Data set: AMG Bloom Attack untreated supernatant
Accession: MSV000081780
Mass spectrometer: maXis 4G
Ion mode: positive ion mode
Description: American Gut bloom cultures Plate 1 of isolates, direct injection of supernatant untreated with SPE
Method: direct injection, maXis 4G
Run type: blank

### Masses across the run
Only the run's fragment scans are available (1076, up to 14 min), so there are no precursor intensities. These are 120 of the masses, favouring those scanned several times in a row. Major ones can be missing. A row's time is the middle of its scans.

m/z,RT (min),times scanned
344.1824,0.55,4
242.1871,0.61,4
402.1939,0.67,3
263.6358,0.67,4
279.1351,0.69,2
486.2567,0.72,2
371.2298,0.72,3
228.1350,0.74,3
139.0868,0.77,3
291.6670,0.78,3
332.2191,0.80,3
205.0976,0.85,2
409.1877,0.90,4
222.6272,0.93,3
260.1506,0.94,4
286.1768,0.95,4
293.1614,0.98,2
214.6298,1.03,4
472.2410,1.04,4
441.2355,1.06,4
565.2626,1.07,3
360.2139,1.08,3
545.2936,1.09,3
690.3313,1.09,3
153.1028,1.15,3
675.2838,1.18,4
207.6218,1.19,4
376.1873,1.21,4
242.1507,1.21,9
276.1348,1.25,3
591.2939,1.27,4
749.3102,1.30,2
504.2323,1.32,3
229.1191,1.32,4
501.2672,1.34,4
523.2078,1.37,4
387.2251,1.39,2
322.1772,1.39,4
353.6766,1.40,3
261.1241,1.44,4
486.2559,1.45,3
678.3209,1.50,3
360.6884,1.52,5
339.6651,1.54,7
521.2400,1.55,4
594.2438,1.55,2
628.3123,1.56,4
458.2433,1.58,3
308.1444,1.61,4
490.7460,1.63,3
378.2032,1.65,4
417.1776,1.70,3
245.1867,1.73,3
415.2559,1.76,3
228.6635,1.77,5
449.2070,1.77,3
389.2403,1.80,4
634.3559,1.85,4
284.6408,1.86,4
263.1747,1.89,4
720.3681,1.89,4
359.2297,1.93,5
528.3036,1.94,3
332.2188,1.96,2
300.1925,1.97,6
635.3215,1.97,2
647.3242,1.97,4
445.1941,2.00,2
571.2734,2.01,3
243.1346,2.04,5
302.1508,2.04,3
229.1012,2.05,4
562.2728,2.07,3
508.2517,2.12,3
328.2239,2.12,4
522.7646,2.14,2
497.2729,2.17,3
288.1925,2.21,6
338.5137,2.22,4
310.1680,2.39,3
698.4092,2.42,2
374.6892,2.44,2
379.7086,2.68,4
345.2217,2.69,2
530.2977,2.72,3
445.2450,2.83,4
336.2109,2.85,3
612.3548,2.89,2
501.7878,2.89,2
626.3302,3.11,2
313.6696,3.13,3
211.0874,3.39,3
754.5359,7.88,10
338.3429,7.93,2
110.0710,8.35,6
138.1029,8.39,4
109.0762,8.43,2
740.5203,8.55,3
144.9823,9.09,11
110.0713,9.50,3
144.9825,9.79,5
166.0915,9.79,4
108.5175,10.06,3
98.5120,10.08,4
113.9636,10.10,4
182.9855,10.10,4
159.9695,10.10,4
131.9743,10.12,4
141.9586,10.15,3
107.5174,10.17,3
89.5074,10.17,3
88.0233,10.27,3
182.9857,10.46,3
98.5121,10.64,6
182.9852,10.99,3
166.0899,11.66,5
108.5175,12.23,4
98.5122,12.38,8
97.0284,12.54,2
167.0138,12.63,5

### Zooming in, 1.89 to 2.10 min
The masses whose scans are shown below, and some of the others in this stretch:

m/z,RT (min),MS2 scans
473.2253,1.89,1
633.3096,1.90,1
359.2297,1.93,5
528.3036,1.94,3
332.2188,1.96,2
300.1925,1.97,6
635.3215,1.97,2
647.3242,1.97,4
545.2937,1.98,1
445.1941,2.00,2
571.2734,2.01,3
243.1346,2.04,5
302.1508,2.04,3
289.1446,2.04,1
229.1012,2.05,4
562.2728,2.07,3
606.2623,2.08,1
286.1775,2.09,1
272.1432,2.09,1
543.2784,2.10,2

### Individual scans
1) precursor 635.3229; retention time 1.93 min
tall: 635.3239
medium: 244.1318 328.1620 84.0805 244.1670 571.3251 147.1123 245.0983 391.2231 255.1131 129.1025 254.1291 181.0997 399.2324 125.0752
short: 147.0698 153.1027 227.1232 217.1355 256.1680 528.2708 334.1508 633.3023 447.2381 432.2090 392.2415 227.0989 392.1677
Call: Low-mass fragments fit 153.1027 C8H13N2O+, 147.1123 C6H15N2O2+, 84.0805 C5H10N+. No confident formula. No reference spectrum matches.

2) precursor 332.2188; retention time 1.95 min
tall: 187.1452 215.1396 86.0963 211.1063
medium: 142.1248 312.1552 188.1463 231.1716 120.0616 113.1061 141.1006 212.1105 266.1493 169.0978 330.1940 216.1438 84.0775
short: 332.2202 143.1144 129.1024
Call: Likely formula C15H29N3O5 ([M+H]+, ion C15H30N3O5+). A better scan would help confirm this.
Structure candidates for C15H29N3O5 [M+H]+, most likely first: 0.15 Thr-Leu-Val, CC(C)CC(NC(=O)C(N)C(C)O)C(=O)NC(C(=O)O)C(C)C; 0.10 Thr-Ile-Val, CCC(C)C(NC(=O)C(N)C(C)O)C(=O)NC(C(=O)O)C(C)C; 0.75 none of these
Annotated peaks: 86.0963 = C5H12N+; 129.1024 = C6H13N2O+; 169.0978 = C8H13N2O2+; 187.1452 = C9H19N2O2+; 215.1396 = C10H19N2O3+; 231.1716 = C11H23N2O3+; 266.1493 = C13H20N3O3+; 332.2202 = C15H30N3O5+ precursor

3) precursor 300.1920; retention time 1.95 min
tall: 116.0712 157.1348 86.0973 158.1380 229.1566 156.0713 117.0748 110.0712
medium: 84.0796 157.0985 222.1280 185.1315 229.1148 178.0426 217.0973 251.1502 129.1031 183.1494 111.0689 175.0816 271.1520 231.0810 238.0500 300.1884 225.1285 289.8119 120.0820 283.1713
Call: Ion formula probably C14H26N3O4+.
Structure candidates for C14H25N3O4 [M+H]+, most likely first: 0.18 Leu-Ala-Pro, CC(C)CC(N)C(=O)NC(C)C(=O)N1CCCC1C(=O)O; 0.11 Ala-Ile-Pro, CCC(C)C(NC(=O)C(C)N)C(=O)N1CCCC1C(=O)O; 0.09 Ile-Ala-Pro, CCC(C)C(N)C(=O)NC(C)C(=O)N1CCCC1C(=O)O; 0.07 Ala-Leu-Pro, CC(C)CC(NC(=O)C(C)N)C(=O)N1CCCC1C(=O)O; 0.55 none of these
Annotated peaks: 86.0973 = C5H12N+; 110.0712 = C5H8N3+; 116.0712 = C5H10NO2+; 129.1031 = C6H13N2O+; 183.1494 = C10H19N2O+; 229.1566 = C14H19N3+•

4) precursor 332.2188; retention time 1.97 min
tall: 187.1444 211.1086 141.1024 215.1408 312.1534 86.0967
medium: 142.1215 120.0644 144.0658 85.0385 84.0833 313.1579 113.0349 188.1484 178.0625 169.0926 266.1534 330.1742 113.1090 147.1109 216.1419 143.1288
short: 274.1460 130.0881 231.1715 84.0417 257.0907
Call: Likely formula C15H29N3O5 ([M+H]+, ion C15H30N3O5+). A better scan would help confirm this.
Structure candidates for C15H29N3O5 [M+H]+, most likely first: 0.15 Thr-Leu-Val, CC(C)CC(NC(=O)C(N)C(C)O)C(=O)NC(C(=O)O)C(C)C; 0.10 Thr-Ile-Val, CCC(C)C(NC(=O)C(N)C(C)O)C(=O)NC(C(=O)O)C(C)C; 0.75 none of these
Annotated peaks: 86.0967 = C5H12N+; 113.0349 = C4H5N2O2+; 141.1024 = C7H13N2O+; 144.0658 = C6H10NO3+; 187.1444 = C9H19N2O2+; 215.1408 = C13H17N3+•; 231.1715 = C11H23N2O3+

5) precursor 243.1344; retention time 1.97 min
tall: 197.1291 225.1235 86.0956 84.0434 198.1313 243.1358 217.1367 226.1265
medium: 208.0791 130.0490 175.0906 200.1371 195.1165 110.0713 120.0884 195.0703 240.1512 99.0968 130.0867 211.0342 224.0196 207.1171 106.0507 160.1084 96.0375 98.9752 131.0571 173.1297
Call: Likely formula C11H18N2O4 ([M+H]+, ion C11H19N2O4+). Likely class: Carboxylic acids and derivatives.
Structure candidates for C11H18N2O4 [M+H]+, most likely first: 0.38 Pyroglutamylleucine, CC(C)CC(NC(=O)C1CCC(=O)N1)C(=O)O; 0.07 PyroglutamylIsoleucine, CCC(C)C(NC(=O)C1CCC(=O)N1)C(=O)O; 0.55 none of these
Annotated peaks: 84.0434 = C4H6NO+; 86.0956 = C5H12N+; 106.0507 = C3H8NO3+; 130.0490 = C5H8NO3+; 130.0867 = C6H12NO2+; 173.1297 = C8H17N2O2+ (loss of C3H2O2); 197.1291 = C10H17N2O2+ (loss of CH2O2); 225.1235 = C11H17N2O3+ (loss of H2O); 243.1358 = C11H19N2O4+ precursor

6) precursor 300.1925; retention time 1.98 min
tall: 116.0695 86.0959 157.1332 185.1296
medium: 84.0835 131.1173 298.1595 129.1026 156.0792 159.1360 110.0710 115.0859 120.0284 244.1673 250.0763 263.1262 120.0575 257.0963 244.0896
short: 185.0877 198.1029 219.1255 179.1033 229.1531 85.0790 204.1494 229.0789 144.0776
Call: Likely formula C14H25N3O4 ([M+H]+, ion C14H26N3O4+). Likely class: Carboxylic acids and derivatives.
Structure candidates for C14H25N3O4 [M+H]+, most likely first: 0.11 Ala-Ile-Pro, CCC(C)C(NC(=O)C(C)N)C(=O)N1CCCC1C(=O)O; 0.09 Ala-Leu-Pro, CC(C)CC(NC(=O)C(C)N)C(=O)N1CCCC1C(=O)O; 0.80 none of these
Annotated peaks: 86.0959 = C5H12N+; 110.0710 = C5H8N3+; 115.0859 = C5H11N2O+; 120.0284 = C3H6NO4+; 129.1026 = C6H13N2O+; 131.1173 = C6H15N2O+; 144.0776 = C5H10N3O2+; 157.1332 = C8H17N2O+; 179.1033 = C6H15N2O4+; 185.1296 = C9H17N2O2+; 198.1029 = C12H12N3+; 204.1494 = C12H18N3+

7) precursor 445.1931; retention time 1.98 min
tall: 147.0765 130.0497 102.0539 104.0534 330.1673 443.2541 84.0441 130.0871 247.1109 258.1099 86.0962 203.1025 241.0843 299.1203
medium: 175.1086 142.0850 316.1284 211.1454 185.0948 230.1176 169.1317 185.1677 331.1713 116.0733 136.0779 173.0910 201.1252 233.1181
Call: Low-mass fragments fit 147.0765 C5H11N2O3+, 130.0871 C6H12NO2+, 130.0497 C5H8NO3+, 86.0962 C5H12N+, 84.0441 C4H6NO+. No confident formula. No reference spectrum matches.

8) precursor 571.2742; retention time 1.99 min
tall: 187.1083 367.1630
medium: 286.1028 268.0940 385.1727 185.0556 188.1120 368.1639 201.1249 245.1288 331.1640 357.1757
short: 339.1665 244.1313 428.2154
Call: Likely formula C24H38N6O10 ([M+H]+, ion C24H39N6O10+).
Annotated peaks: 185.0556 = C7H9N2O4+; 187.1083 = C8H15N2O3+; 245.1288 = C14H17N2O2+; 268.0940 = C11H14N3O5+; 286.1028 = C11H16N3O6+; 385.1727 = C16H25N4O7+; 428.2154 = C18H30N5O7+

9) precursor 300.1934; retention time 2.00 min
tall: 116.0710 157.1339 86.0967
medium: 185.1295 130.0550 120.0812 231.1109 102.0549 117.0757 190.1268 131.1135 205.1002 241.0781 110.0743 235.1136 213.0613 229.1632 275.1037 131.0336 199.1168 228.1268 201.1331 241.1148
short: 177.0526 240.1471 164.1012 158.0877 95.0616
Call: Ion formula probably C14H26N3O4+. Likely class: Carboxylic acids and derivatives.
Structure candidates for C14H25N3O4 [M+H]+, most likely first: 0.15 Leu-Ala-Pro, CC(C)CC(N)C(=O)NC(C)C(=O)N1CCCC1C(=O)O; 0.12 Ala-Ile-Pro, CCC(C)C(NC(=O)C(C)N)C(=O)N1CCCC1C(=O)O; 0.10 Ile-Ala-Pro, CCC(C)C(N)C(=O)NC(C)C(=O)N1CCCC1C(=O)O; 0.09 Ala-Leu-Pro, CC(C)CC(NC(=O)C(C)N)C(=O)N1CCCC1C(=O)O; 0.54 none of these
Annotated peaks: 86.0967 = C5H12N+; 102.0549 = C4H8NO2+; 116.0710 = C5H10NO2+; 120.0812 = C8H10N+; 131.0336 = C5H7O4+; 157.1339 = C8H17N2O+; 185.1295 = C9H17N2O2+

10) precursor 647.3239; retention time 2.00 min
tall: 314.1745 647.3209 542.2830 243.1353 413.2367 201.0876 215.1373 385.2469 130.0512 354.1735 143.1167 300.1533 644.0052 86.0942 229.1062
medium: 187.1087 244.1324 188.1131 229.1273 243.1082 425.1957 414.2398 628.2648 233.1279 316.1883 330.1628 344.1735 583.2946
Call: Likely formula C27H46N6O12 ([M+H]+, ion C27H47N6O12+). A better scan would help confirm this.
Annotated peaks: 187.1087 = C8H15N2O3+; 188.1131 = C6H14N5O2+; 229.1062 = C11H17O5+; 233.1279 = C13H17N2O2+; 244.1324 = C15H18NO2+; 314.1745 = C19H24NO3+; 330.1628 = C9H24N5O8+; 542.2830 = C24H40N5O9+; 647.3209 = C27H47N6O12+ precursor

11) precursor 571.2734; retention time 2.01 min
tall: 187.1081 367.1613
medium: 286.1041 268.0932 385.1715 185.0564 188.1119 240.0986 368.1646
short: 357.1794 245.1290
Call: Likely formula C24H38N6O10 ([M+H]+, ion C24H39N6O10+).
Annotated peaks: 187.1081 = C8H15N2O3+; 240.0986 = C10H14N3O4+; 245.1290 = C14H17N2O2+; 268.0932 = C11H14N3O5+; 286.1041 = C11H16N3O6+; 385.1715 = C16H25N4O7+

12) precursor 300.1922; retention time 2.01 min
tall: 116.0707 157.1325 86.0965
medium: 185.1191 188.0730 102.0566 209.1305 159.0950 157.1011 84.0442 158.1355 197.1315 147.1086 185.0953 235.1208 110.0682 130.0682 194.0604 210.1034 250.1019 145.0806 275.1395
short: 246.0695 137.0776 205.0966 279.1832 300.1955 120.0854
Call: Ion formula probably C14H26N3O4+. Likely class: Carboxylic acids and derivatives.
Structure candidates for C14H25N3O4 [M+H]+, most likely first: 0.18 Leu-Ala-Pro, CC(C)CC(N)C(=O)NC(C)C(=O)N1CCCC1C(=O)O; 0.11 Ala-Ile-Pro, CCC(C)C(NC(=O)C(C)N)C(=O)N1CCCC1C(=O)O; 0.10 Ile-Ala-Pro, CCC(C)C(N)C(=O)NC(C)C(=O)N1CCCC1C(=O)O; 0.09 Ala-Leu-Pro, CC(C)CC(NC(=O)C(C)N)C(=O)N1CCCC1C(=O)O; 0.52 none of these
Annotated peaks: 84.0442 = C4H6NO+; 86.0965 = C5H12N+; 116.0707 = C5H10NO2+; 157.1011 = C12H13+; 185.0953 = C13H13O+; 185.1191 = C13H15N+•; 205.0966 = C11H13N2O2+; 300.1955 = C14H26N3O4+ precursor

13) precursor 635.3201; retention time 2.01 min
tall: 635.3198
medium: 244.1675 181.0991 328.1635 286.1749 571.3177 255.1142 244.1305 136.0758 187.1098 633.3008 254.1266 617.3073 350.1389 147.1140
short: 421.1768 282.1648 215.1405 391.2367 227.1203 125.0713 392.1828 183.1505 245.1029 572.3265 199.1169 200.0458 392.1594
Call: Mass differences fit H2O to 617.3073. Low-mass fragments fit 125.0713 C6H9N2O+. No confident formula. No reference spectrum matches.

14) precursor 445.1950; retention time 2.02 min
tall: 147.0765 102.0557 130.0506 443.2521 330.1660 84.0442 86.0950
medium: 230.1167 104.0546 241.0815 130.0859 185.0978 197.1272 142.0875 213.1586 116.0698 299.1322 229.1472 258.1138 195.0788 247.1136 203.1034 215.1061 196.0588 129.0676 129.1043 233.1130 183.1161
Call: Low-mass fragments fit 147.0765 C5H11N2O3+, 130.0506 C5H8NO3+, 116.0698 C5H10NO2+, 102.0557 C4H8NO2+, 84.0442 C4H6NO+. No confident formula. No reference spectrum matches.

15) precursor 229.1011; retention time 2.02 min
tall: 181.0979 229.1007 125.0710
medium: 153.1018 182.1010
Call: Tentatively cyclo(methionylpropyl), CSCCC1NC(=O)C2CCCN2C1=O or a related isomer (C10H16N2O2S, [M+H]+).
Annotated peaks: 125.0710 = C6H9N2O+; 153.1018 = C8H13N2O+ (loss of C2H4OS); 181.0979 = C9H13N2O2+ (loss of CH4S); 229.1007 = C10H17N2O2S+ precursor

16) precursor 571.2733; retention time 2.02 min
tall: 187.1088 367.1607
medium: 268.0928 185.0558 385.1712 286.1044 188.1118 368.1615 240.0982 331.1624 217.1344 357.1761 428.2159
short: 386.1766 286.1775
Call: Likely formula C24H38N6O10 ([M+H]+, ion C24H39N6O10+).
Annotated peaks: 185.0558 = C7H9N2O4+; 187.1088 = C8H15N2O3+; 217.1344 = C13H17N2O+; 240.0982 = C10H14N3O4+; 268.0928 = C11H14N3O5+; 286.1044 = C11H16N3O6+; 331.1624 = C13H23N4O6+; 385.1712 = C16H25N4O7+

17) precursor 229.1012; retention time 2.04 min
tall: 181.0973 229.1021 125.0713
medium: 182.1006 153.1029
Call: Tentatively cyclo(methionylpropyl), CSCCC1NC(=O)C2CCCN2C1=O or a related isomer (C10H16N2O2S, [M+H]+).
Annotated peaks: 125.0713 = C6H9N2O+; 153.1029 = C8H13N2O+ (loss of C2H4OS); 181.0973 = C9H13N2O2+ (loss of CH4S); 229.1021 = C10H17N2O2S+ precursor

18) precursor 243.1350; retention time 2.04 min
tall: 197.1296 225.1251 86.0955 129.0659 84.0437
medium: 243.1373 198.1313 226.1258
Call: Likely formula C11H18N2O4 ([M+H]+, ion C11H19N2O4+). Likely class: Carboxylic acids and derivatives.
Structure candidates for C11H18N2O4 [M+H]+, most likely first: 0.07 3-(5-butan-2-yl-3,6-dioxopiperazin-2-yl)propanoic acid, CCC(C)C1NC(=O)C(CCC(=O)O)NC1=O; 0.06 PyroglutamylIsoleucine, CCC(C)C(NC(=O)C1CCC(=O)N1)C(=O)O; 0.05 Pyroglutamylleucine, CC(C)CC(NC(=O)C1CCC(=O)N1)C(=O)O; 0.82 none of these
Annotated peaks: 84.0437 = C4H6NO+; 86.0955 = C5H12N+; 129.0659 = C5H9N2O2+; 197.1296 = C10H17N2O2+ (loss of CH2O2)

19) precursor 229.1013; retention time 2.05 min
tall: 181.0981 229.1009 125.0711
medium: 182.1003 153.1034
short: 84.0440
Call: Tentatively cyclo(methionylpropyl), CSCCC1NC(=O)C2CCCN2C1=O or a related isomer (C10H16N2O2S, [M+H]+).
Annotated peaks: 84.0440 = C4H6NO+; 125.0711 = C6H9N2O+; 153.1034 = C8H13N2O+ (loss of C2H4OS); 181.0981 = C9H13N2O2+ (loss of CH4S); 229.1009 = C10H17N2O2S+ precursor

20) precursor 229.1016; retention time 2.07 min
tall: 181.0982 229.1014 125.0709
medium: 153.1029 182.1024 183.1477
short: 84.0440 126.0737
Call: Tentatively cyclo(methionylpropyl), CSCCC1NC(=O)C2CCCN2C1=O or a related isomer (C10H16N2O2S, [M+H]+).
Annotated peaks: 84.0440 = C4H6NO+; 125.0709 = C6H9N2O+; 153.1029 = C8H13N2O+ (loss of C2H4OS); 181.0982 = C9H13N2O2+ (loss of CH4S); 229.1014 = C10H17N2O2S+ precursor

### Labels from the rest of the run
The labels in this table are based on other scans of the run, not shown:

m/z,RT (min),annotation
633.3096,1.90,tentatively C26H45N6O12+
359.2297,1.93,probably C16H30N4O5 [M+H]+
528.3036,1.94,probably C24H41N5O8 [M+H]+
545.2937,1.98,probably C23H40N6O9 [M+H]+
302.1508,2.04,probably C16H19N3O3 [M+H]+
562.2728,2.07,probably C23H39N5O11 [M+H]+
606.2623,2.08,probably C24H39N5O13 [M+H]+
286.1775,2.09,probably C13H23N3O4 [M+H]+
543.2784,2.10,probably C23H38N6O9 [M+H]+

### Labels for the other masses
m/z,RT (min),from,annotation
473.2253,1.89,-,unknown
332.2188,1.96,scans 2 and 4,probably C15H29N3O5 [M+H]+
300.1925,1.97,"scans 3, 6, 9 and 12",probably C14H25N3O4 [M+H]+
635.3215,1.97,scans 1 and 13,unknown
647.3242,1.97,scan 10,probably C27H46N6O12 [M+H]+
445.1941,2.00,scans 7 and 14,unknown
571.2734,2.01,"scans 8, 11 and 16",probably C24H38N6O10 [M+H]+
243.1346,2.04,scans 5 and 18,probably C11H18N2O4 [M+H]+
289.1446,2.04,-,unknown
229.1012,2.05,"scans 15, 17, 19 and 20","tentatively cyclo(methionylpropyl) or an isomer, C10H16N2O2S [M+H]+"
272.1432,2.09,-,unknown